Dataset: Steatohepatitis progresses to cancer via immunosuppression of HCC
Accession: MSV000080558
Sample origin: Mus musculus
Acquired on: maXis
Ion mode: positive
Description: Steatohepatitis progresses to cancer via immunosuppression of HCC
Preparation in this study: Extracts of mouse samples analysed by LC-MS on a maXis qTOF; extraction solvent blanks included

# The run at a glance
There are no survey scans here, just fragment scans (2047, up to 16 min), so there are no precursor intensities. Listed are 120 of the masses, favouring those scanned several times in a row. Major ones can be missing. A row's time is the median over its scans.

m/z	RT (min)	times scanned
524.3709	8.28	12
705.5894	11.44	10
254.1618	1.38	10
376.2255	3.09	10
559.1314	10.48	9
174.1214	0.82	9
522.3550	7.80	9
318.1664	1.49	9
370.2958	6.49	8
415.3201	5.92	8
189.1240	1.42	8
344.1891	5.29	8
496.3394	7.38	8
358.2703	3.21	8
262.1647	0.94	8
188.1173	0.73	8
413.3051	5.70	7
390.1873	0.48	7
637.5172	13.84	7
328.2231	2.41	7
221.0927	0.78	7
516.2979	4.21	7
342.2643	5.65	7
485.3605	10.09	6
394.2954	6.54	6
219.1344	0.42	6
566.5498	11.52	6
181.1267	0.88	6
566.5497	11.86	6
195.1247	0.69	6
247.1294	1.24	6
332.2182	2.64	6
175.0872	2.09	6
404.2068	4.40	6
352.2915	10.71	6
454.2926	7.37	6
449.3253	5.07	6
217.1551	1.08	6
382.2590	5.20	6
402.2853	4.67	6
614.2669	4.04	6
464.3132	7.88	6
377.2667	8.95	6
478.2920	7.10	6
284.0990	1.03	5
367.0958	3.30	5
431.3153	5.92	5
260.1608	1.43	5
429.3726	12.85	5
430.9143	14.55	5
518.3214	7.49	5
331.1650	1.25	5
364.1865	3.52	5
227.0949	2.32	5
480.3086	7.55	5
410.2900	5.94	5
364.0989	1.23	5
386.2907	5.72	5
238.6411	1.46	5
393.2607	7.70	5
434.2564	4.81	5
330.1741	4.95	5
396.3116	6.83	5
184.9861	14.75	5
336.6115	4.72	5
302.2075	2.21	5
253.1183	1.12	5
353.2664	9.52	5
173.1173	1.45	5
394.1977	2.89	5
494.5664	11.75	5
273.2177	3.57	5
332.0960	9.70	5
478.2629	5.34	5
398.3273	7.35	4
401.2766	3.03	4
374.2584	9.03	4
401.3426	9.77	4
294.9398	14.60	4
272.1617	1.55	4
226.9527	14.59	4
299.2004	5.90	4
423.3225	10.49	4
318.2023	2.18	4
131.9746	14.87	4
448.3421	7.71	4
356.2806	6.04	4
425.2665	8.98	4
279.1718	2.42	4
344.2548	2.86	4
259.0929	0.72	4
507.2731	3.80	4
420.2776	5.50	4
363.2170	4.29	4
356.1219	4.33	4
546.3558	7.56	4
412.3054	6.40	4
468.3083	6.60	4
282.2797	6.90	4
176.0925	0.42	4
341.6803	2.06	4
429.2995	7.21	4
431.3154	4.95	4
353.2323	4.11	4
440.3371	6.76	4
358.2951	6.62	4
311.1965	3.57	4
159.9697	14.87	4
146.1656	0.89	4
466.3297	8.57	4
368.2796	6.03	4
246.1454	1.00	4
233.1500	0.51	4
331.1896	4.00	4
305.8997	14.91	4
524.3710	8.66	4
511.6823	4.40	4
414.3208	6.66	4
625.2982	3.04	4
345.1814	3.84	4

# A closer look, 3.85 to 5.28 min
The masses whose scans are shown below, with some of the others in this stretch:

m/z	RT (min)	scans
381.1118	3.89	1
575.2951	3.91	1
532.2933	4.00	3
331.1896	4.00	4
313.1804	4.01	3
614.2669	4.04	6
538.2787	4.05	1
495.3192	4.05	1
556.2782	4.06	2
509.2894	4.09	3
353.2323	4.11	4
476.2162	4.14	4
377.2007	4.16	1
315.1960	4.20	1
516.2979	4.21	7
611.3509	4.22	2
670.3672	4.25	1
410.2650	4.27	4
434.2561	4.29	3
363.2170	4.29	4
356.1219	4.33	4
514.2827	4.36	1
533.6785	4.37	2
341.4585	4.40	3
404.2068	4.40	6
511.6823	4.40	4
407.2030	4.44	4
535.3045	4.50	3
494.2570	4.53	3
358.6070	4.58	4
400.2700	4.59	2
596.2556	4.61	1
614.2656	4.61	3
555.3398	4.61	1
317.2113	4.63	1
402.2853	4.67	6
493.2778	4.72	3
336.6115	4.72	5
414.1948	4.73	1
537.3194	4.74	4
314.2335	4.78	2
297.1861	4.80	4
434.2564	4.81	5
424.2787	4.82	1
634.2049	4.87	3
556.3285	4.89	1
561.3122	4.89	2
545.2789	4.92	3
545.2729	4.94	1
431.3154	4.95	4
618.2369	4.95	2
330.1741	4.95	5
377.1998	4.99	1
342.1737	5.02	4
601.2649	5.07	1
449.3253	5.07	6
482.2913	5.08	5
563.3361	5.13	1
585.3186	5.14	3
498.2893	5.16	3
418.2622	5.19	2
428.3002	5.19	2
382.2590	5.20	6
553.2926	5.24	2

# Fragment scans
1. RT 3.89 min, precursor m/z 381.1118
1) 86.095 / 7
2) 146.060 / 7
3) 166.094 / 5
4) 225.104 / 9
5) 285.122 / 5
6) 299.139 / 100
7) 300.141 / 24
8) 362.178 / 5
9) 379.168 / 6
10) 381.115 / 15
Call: Fragments with one fitting formula: 86.095 C5H12N+. Ranked ion formulas (unconfirmed): C17H21N2O6S+, score 0.17.

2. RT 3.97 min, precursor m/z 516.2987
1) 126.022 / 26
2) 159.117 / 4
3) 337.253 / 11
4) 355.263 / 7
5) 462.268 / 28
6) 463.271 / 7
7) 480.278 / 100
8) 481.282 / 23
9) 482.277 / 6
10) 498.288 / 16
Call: [M+H]+ of taurohyocholic acid (C26H45NO7S); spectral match. CC(CCC(=O)NCCS(=O)(=O)O)C1CCC2C3C(O)C(O)C4CC(O)CCC4(C)C3CCC12C Regioisomers cannot be ruled out by MS2.
Peak formulas, by exact mass: 126.022 C2H8NO3S+; 462.268 C26H40NO4S+ (3 H2O lost); 480.278 C26H42NO5S+ (2 H2O lost); 498.288 C26H44NO6S+ (H2O lost)

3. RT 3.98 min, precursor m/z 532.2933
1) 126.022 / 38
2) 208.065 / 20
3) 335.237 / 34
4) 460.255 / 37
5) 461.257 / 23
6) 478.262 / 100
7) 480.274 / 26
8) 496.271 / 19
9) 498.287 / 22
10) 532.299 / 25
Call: Likely formula C26H45NO8S ([M+H]+, ion C26H46NO8S+). Confidence 0.92.
Structure candidates for C26H45NO8S [M+H]+, most likely first: CC(CCC(=O)NCCS(=O)(=O)O)C1CCC2C3C(O)CC4C(O)C(O)CCC4(C)C3CC(O)C12C (0.16); CC(CCC(=O)NCCS(=O)(=O)O)C1CCC2(O)C3C(O)CC4CC(O)CC(O)C4(C)C3CCC12C (0.05); CCC12CCC(O)CC1C(O)C(O)C1C3CCC(C(C)CCC(=O)NCCS(=O)(=O)O)C3C(O)CC12 (0.04); CC(CCC(=O)NCCS(=O)(=O)O)C1CCC2C3C(O)C(O)C4CC(O)CCC4(C)C3CC(O)C12C (in silico) (0.04); none of these (0.71)
Peak formulas, by exact mass: 126.022 C2H8NO3S+; 208.065 C7H14NO4S+; 460.255 C26H38NO4S+; 461.257 C23H41O7S+ (C3H5NO lost); 478.262 C26H40NO5S+ (3 H2O lost); 496.271 C26H42NO6S+ (2 H2O lost); 532.299 C26H46NO8S+ precursor

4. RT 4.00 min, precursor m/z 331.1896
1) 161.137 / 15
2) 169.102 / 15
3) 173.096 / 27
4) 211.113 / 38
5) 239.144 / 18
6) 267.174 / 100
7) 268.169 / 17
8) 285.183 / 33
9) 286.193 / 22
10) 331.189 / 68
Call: Ion formula C20H27O4+; adduct and structure open. Confidence 0.98.
Peak formulas, by exact mass: 169.102 C13H13+; 173.096 C12H13O+; 211.113 C15H15O+; 239.144 C17H19O+ (C3H8O3 lost); 267.174 C19H23O+ (CH2O2 + H2O lost); 285.183 C19H25O2+ (CH2O2 lost); 331.189 C20H27O4+ precursor

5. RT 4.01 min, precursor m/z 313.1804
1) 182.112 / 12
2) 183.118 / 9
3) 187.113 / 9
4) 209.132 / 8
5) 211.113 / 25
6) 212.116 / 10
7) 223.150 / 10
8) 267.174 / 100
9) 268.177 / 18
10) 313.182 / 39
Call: Ion formula C20H25O3+; adduct and structure open. Confidence 0.95.
Peak formulas, by exact mass: 183.118 C14H15+; 187.113 C13H15O+; 209.132 C16H17+; 211.113 C15H15O+; 223.150 C17H19+ (C3H6O3 lost); 267.174 C19H23O+ (CH2O2 lost); 313.182 C20H25O3+ precursor

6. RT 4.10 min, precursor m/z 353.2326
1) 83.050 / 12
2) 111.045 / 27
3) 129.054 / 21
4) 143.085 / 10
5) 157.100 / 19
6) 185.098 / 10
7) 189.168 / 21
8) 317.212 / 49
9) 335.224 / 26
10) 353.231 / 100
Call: Ion formula C20H33O5+; adduct and structure open. Confidence 1.00.
Peak formulas, by exact mass: 83.050 C5H7O+; 111.045 C6H7O2+; 129.054 C6H9O3+; 143.085 C11H11+; 157.100 C12H13+; 185.098 C13H13O+; 317.212 C20H29O3+ (2 H2O lost); 335.224 C20H31O4+ (H2O lost); 353.231 C20H33O5+ precursor

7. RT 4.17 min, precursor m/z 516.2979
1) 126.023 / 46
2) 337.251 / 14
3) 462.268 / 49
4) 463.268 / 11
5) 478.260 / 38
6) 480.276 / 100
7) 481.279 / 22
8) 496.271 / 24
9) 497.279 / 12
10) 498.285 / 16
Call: Tentative: taurohyocholic acid (C26H45NO7S, [M+H]+), CC(CCC(=O)NCCS(=O)(=O)O)C1CCC2C3C(O)C(O)C4CC(O)CCC4(C)C3CCC12C, or a close isomer.
Peak formulas, by exact mass: 126.023 C2H8NO3S+; 337.251 C24H33O+; 462.268 C26H40NO4S+ (3 H2O lost); 463.268 C23H43O7S+ (C3H3N lost); 480.276 C26H42NO5S+ (2 H2O lost); 498.285 C26H44NO6S+ (H2O lost)

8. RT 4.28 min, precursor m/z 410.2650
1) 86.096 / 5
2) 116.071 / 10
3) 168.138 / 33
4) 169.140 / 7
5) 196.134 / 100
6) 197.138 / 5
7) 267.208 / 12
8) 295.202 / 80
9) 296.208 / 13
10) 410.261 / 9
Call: Likely formula C21H35N3O5 ([M+H]+, ion C21H36N3O5+). Confidence 0.95. Likely class: Carboxylic acids and derivatives.
Peak formulas, by exact mass: 86.096 C5H12N+; 116.071 C5H10NO2+; 168.138 C10H18NO+; 196.134 C11H18NO2+; 295.202 C16H27N2O3+; 410.261 C21H36N3O5+ precursor

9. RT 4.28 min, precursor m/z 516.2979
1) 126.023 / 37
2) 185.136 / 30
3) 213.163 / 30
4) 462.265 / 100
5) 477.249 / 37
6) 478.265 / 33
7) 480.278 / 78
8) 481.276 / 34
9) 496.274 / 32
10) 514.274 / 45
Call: Ion formula probably C26H46NO7S+. Confidence 0.82.
Structure candidates for C26H45NO7S [M+H]+, most likely first: CC(CCC(=O)NCCS(=O)(=O)O)C1CCC2C3(O)CCC4CC(O)CCC4(C)C3CC(O)C12C (0.08); taurohyocholic acid, CC(CCC(=O)NCCS(=O)(=O)O)C1CCC2C3C(O)C(O)C4CC(O)CCC4(C)C3CCC12C (0.04); CC(CCC(=O)NCCS(=O)(=O)O)C1CCC2C3CC(O)C4CC(O)CCC4(C)C3CC(O)C12C (0.03); none of these (0.85)
Peak formulas, by exact mass: 126.023 C2H8NO3S+; 185.136 C11H21S+; 213.163 C16H21+; 462.265 C26H40NO4S+ (3 H2O lost); 480.278 C26H42NO5S+ (2 H2O lost)

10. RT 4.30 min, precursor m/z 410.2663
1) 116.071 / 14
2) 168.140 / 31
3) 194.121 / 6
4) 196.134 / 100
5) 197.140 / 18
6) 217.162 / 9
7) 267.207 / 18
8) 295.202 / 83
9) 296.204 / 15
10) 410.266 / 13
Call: Likely formula C21H35N3O5 ([M+H]+, ion C21H36N3O5+). Confidence 0.95. Likely class: Carboxylic acids and derivatives.
Peak formulas, by exact mass: 116.071 C5H10NO2+; 168.140 C10H18NO+; 196.134 C11H18NO2+; 267.207 C15H27N2O2+; 295.202 C16H27N2O3+; 410.266 C21H36N3O5+ precursor

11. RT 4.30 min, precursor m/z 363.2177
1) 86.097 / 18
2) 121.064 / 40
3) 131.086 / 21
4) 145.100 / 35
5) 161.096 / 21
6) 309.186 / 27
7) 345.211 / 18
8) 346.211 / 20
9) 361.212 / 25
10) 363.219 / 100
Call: Neutral losses: 3 H2O to 309.186. Fragments with one fitting formula: 86.097 C5H12N+. Often a marker: 86.097 (leucine or isoleucine immonium); isomers are possible.

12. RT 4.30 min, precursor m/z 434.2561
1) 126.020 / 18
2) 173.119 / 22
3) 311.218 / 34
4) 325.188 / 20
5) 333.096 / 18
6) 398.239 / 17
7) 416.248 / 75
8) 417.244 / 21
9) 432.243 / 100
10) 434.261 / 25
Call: Neutral losses: H2O to 416.248.

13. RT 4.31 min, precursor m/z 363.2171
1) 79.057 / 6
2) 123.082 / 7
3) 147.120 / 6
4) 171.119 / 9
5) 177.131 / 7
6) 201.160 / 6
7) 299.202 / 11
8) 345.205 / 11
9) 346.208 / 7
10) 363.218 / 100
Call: Ion formula C21H31O5+; adduct and structure open.

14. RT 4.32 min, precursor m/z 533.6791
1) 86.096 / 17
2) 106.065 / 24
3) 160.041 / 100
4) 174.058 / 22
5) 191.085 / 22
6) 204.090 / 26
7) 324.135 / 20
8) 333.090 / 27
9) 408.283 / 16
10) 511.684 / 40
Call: Fragments with one fitting formula: 86.096 C5H12N+. Often a marker: 86.096 (leucine or isoleucine immonium); isomers are possible.

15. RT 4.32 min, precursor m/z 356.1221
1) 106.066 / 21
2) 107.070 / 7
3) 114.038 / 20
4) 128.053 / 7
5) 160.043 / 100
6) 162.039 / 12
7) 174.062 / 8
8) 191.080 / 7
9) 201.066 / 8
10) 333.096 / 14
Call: Ranked ion formulas (unconfirmed): C16H20F2N3O2S+, score 0.27.

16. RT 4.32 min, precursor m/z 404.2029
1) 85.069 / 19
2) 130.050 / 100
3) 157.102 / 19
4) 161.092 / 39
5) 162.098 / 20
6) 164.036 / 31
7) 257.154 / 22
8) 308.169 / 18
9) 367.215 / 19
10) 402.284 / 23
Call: Unknown.

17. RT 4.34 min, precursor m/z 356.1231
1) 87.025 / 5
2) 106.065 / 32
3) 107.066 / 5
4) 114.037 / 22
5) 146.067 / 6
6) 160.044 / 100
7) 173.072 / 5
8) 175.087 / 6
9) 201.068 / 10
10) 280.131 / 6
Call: Ranked ion formulas (unconfirmed): C16H20F2N3O2S+, score 0.27.

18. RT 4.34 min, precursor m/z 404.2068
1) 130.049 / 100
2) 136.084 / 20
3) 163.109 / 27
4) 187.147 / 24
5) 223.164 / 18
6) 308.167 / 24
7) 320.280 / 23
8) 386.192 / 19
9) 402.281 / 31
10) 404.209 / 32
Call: Ion formula probably C19H34NO6S+. This scan alone may not settle the call. Confidence 0.78.
Peak formulas, by exact mass: 130.049 C5H8NO3+; 187.147 C14H19+; 308.167 C17H26NO2S+; 404.209 C19H34NO6S+ precursor

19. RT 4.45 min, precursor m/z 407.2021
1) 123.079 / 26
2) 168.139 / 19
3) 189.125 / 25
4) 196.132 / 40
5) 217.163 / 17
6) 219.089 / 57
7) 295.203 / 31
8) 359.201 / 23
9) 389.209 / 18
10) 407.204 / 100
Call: Likely formula C18H34N2O4S2 ([M+H]+, ion C18H35N2O4S2+). Confidence 0.78. Likely class: Carboxylic acids and derivatives. This scan alone may not settle the call.
Peak formulas, by exact mass: 123.079 C8H11O+; 168.139 C10H18NO+; 189.125 C8H17N2O3+; 196.132 C11H18NO2+; 217.163 C12H25OS+; 359.201 C17H31N2O4S+ (CH4S lost); 407.204 C18H35N2O4S2+ precursor

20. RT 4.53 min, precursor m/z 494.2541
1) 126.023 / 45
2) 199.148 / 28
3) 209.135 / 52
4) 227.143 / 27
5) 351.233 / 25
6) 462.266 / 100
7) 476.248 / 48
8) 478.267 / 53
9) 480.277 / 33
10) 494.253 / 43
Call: Ion formula C26H40NO6S+; adduct and structure open. Confidence 0.94.
Peak formulas, by exact mass: 126.023 C2H8NO3S+; 199.148 C15H19+; 227.143 C16H19O+; 476.248 C26H38NO5S+ (H2O lost); 494.253 C26H40NO6S+ precursor

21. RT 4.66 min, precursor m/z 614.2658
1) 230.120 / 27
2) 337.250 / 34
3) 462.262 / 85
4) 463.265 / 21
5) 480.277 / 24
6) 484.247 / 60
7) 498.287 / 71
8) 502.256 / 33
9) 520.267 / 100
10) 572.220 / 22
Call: Ion formula C26H48NO11S2+; adduct and structure open. This ion alone may not settle the call. Confidence 0.91.
Peak formulas, by exact mass: 337.250 C24H33O+; 572.220 C23H42NO11S2+ (C3H6 lost)

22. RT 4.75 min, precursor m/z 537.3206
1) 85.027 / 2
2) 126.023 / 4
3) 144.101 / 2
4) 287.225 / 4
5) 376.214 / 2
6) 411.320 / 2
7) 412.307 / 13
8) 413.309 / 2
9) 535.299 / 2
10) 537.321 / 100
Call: Likely formula C25H48N2O8S ([M+H]+, ion C25H49N2O8S+). Confidence 0.91.
Structure candidates for C25H48N2O8S [M+H]+, most likely first: C[N+](C)(C)CC(CC(=O)[O-])OC(=O)CCCCCCCCCCCCCCC(=O)NCCS(=O)(=O)O (in silico) (0.19); none of these (0.81)
Peak formulas, by exact mass: 85.027 C4H5O2+; 126.023 C2H8NO3S+; 144.101 C7H14NO2+; 376.214 C18H34NO5S+; 411.320 C23H43N2O4+; 412.307 C23H42NO5+; 537.321 C25H49N2O8S+ precursor

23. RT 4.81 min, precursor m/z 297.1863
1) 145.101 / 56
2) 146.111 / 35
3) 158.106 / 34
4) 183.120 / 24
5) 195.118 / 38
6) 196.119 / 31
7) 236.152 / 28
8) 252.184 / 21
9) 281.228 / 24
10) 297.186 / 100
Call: Ion formula probably C20H25O2+. This scan alone may not settle the call. Some main peaks are unassigned, so the spectrum may be mixed.

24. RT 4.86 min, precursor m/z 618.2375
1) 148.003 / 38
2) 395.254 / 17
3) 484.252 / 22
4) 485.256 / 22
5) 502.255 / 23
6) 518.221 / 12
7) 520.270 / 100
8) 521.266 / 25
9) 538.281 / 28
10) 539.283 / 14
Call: [M+Na]+ of C26H45NO10S2; a weak lead is 3-Sulfocholyltaurine, CC(CCC(=O)NCCS(=O)(=O)O)C1CCC2C3C(O)CC4CC(OS(=O)(=O)O)CCC4(C)C3CC(O)C12C or something close to it. Confidence 0.51. Likely class: Steroids and steroid derivatives.
Structure candidates for C26H45NO10S2 [M+Na]+, most likely first: 3-Sulfocholyltaurine, CC(CCC(=O)NCCS(=O)(=O)O)C1CCC2C3C(O)CC4CC(OS(=O)(=O)O)CCC4(C)C3CC(O)C12C (0.21); CC(CCC(=O)NCCS(=O)(=O)O)C1CCC2C3C(OS(=O)(=O)O)CC4CC(O)CCC4(C)C3CC(O)C12C (0.04); CC(CCC(=O)NCCS(=O)(=O)O)C1CCC2C3C(O)CC4CC(O)CCC4(C)C3CC(OS(=O)(=O)O)C12C (in silico) (0.03); none of these (0.72)
Peak formulas, by exact mass: 520.270 C26H43NNaO6S+ (H2O4S lost); 538.281 C26H45NNaO7S+ (SO3 lost)

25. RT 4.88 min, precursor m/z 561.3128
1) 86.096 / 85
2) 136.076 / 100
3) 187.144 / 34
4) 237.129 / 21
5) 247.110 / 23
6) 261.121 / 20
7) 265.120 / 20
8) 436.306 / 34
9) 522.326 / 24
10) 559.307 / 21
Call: Fragments with one fitting formula: 86.096 C5H12N+. Often a marker: 86.096 (leucine or isoleucine immonium); isomers are possible. Ranked ion formulas (unconfirmed): C25H45N4O10+, score 0.16.

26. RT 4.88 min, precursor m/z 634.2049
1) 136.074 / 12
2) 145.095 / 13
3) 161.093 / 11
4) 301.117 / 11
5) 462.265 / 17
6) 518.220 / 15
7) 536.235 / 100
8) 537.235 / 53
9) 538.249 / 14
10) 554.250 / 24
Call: Neutral losses: SO3 to 554.250.

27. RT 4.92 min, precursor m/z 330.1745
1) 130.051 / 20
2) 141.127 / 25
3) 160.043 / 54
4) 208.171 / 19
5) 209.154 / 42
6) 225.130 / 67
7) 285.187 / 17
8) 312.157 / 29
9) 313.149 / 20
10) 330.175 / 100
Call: Ion formula probably C16H28NO4S+. This scan alone may not settle the call. Confidence 0.71.
Peak formulas, by exact mass: 130.051 C5H8NO3+; 141.127 C9H17O+; 160.043 C6H10NO2S+; 208.171 C13H22NO+; 209.154 C13H21O2+; 225.130 C13H21OS+; 313.149 C16H25O4S+ (NH3 lost); 330.175 C16H28NO4S+ precursor

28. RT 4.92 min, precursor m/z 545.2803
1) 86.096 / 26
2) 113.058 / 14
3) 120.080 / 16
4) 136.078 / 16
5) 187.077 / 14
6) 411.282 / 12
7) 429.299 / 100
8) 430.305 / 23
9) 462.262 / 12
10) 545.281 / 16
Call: Fragments with one fitting formula: 86.096 C5H12N+. Often a marker: 86.096 (leucine or isoleucine immonium); isomers are possible.

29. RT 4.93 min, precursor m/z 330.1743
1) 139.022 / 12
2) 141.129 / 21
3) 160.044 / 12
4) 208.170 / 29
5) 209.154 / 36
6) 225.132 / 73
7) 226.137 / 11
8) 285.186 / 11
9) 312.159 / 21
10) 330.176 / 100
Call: Likely formula C16H27NO4S ([M+H]+, ion C16H28NO4S+). Confidence 0.88. Likely class: Carboxylic acids and derivatives.
Peak formulas, by exact mass: 139.022 C7H7OS+; 141.129 C9H17O+; 160.044 C6H10NO2S+; 208.170 C13H22NO+; 209.154 C13H21O2+; 225.132 C13H21OS+; 312.159 C16H26NO3S+ (H2O lost); 330.176 C16H28NO4S+ precursor

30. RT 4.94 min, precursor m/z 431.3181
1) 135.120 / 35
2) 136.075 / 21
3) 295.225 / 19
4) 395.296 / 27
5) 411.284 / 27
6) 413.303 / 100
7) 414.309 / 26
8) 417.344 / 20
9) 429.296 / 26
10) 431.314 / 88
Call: Neutral losses: 2 H2O to 395.296.

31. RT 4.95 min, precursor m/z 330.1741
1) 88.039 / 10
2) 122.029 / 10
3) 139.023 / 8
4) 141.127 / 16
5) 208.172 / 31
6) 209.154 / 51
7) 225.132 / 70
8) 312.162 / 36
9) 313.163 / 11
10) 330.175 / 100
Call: Likely formula C16H27NO4S ([M+H]+, ion C16H28NO4S+). Confidence 0.88.
Peak formulas, by exact mass: 88.039 C3H6NO2+; 139.023 C7H7OS+; 141.127 C9H17O+; 209.154 C13H21O2+; 225.132 C13H21OS+; 312.162 C16H26NO3S+ (H2O lost)

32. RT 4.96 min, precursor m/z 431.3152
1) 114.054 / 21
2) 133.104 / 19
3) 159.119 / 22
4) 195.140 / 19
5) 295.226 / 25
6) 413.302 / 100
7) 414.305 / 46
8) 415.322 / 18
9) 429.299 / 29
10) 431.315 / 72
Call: Neutral losses: H2O to 413.302.

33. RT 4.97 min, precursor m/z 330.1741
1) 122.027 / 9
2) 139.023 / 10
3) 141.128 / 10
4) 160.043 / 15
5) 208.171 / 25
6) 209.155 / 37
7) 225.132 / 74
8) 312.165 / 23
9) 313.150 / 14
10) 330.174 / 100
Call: Likely formula C16H27NO4S ([M+H]+, ion C16H28NO4S+). Confidence 0.89.
Peak formulas, by exact mass: 122.027 C3H8NO2S+; 139.023 C7H7OS+; 141.128 C9H17O+; 160.043 C6H10NO2S+; 208.171 C13H22NO+; 209.155 C13H21O2+; 225.132 C13H21OS+; 312.165 C16H26NO3S+ (H2O lost); 313.150 C16H25O4S+ (NH3 lost); 330.174 C16H28NO4S+ precursor

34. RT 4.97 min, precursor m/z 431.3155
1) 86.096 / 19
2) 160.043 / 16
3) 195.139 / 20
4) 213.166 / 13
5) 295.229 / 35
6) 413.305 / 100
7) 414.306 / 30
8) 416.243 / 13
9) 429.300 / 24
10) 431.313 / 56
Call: Neutral losses: H2O to 413.305. Fragments with one fitting formula: 86.096 C5H12N+. Often a marker: 86.096 (leucine or isoleucine immonium); isomers are possible.

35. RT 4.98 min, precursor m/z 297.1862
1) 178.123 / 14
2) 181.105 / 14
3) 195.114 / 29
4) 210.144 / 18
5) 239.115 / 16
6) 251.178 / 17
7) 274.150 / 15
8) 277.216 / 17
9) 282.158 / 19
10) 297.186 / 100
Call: Ion formula C20H25O2+; adduct and structure open. This scan alone may not settle the call. Some main peaks are unassigned, so the spectrum may be mixed.

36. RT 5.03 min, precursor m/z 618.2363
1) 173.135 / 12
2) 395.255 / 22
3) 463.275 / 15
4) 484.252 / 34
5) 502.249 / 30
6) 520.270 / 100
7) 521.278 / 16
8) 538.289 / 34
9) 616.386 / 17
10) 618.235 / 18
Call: Likely formula C26H45NO10S2 ([M+Na]+, ion C26H45NNaO10S2+). This ion alone may not settle the call. Confidence 0.74.
Peak formulas, by exact mass: 173.135 C10H21S+; 520.270 C26H43NNaO6S+ (H2O4S lost); 521.278 C25H45O9S+ (CNNaOS lost); 618.235 C26H45NNaO10S2+ precursor

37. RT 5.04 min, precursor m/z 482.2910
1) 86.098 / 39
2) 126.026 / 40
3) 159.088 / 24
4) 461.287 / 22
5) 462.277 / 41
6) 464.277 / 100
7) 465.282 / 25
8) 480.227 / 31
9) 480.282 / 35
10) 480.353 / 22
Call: Neutral losses: H2O to 464.277. Fragments with one fitting formula: 86.098 C5H12N+. Often a marker: 86.098 (leucine or isoleucine immonium); isomers are possible.

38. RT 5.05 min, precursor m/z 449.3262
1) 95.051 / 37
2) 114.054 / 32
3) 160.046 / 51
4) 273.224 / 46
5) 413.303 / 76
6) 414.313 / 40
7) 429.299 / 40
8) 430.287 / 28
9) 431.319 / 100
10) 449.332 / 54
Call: Neutral losses: 2 H2O to 413.303.

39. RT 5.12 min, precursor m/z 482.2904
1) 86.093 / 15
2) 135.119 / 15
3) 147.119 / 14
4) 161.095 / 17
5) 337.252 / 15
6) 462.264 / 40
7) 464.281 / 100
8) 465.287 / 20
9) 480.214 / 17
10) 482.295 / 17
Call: Neutral losses: H2O to 464.281.

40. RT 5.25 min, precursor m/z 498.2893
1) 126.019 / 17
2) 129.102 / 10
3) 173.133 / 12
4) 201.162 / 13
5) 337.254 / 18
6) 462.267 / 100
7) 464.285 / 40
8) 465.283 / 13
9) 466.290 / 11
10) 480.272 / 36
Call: Ion formula C26H44NO6S+; adduct and structure open. Confidence 0.96.
Peak formulas, by exact mass: 126.019 C5H4NO3+; 173.133 C13H17+; 201.162 C15H21+; 462.267 C26H40NO4S+ (2 H2O lost)

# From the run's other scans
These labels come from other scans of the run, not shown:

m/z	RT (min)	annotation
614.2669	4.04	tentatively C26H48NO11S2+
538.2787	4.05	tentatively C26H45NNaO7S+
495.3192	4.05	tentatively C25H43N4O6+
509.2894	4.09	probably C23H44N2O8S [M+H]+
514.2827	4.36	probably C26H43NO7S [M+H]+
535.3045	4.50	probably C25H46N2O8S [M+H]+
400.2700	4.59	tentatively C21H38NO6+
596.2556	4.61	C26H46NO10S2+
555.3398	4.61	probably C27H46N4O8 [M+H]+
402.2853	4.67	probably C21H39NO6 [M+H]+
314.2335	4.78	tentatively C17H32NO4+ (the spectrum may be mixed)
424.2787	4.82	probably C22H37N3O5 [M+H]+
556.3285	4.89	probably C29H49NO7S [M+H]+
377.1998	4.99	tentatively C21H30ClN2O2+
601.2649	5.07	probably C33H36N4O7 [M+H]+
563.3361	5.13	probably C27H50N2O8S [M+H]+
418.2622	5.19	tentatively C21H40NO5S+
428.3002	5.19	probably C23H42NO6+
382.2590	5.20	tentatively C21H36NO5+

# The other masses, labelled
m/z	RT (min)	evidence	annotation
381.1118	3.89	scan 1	unknown
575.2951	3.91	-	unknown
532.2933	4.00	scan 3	probably C26H45NO8S [M+H]+
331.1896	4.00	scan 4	C20H27O4+
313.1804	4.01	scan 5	C20H25O3+
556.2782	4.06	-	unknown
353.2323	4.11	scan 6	C20H33O5+
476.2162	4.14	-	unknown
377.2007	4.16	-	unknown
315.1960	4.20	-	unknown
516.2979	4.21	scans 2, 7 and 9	putatively taurohyocholic acid, C26H45NO7S [M+H]+
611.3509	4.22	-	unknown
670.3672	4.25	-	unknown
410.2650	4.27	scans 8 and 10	probably C21H35N3O5 [M+H]+
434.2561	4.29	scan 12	unknown
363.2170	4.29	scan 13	probably C21H31O5+
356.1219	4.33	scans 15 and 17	unknown
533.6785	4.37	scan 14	unknown
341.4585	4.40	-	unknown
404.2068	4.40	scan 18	tentatively C19H34NO6S+
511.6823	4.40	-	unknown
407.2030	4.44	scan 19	probably C18H34N2O4S2 [M+H]+
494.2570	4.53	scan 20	C26H40NO6S+
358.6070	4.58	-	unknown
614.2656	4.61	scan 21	probably C26H48NO11S2+
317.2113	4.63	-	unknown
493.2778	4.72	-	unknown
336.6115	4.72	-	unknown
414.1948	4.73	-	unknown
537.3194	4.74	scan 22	probably C25H48N2O8S [M+H]+
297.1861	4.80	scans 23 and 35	tentatively C20H25O2+ (the spectrum may be mixed)
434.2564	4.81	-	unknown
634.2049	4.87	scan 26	unknown
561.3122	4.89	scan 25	unknown
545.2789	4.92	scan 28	unknown
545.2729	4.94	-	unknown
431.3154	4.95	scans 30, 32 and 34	unknown
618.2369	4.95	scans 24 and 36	tentatively 3-Sulfocholyltaurine or an isomer, C26H45NO10S2 [M+Na]+
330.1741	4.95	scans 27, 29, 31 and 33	probably C16H27NO4S [M+H]+
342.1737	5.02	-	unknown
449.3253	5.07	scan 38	unknown
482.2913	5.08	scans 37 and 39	unknown
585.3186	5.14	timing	probably [M+Na]+ of the molecule that gives 563.3361 (C27H50N2O8S)
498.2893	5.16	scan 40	C26H44NO6S+
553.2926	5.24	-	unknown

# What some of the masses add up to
- At 5.13 min, 2 masses probably come from one molecule, C27H50N2O8S: 563.3361 [M+H]+ and 585.3186 [M+Na]+.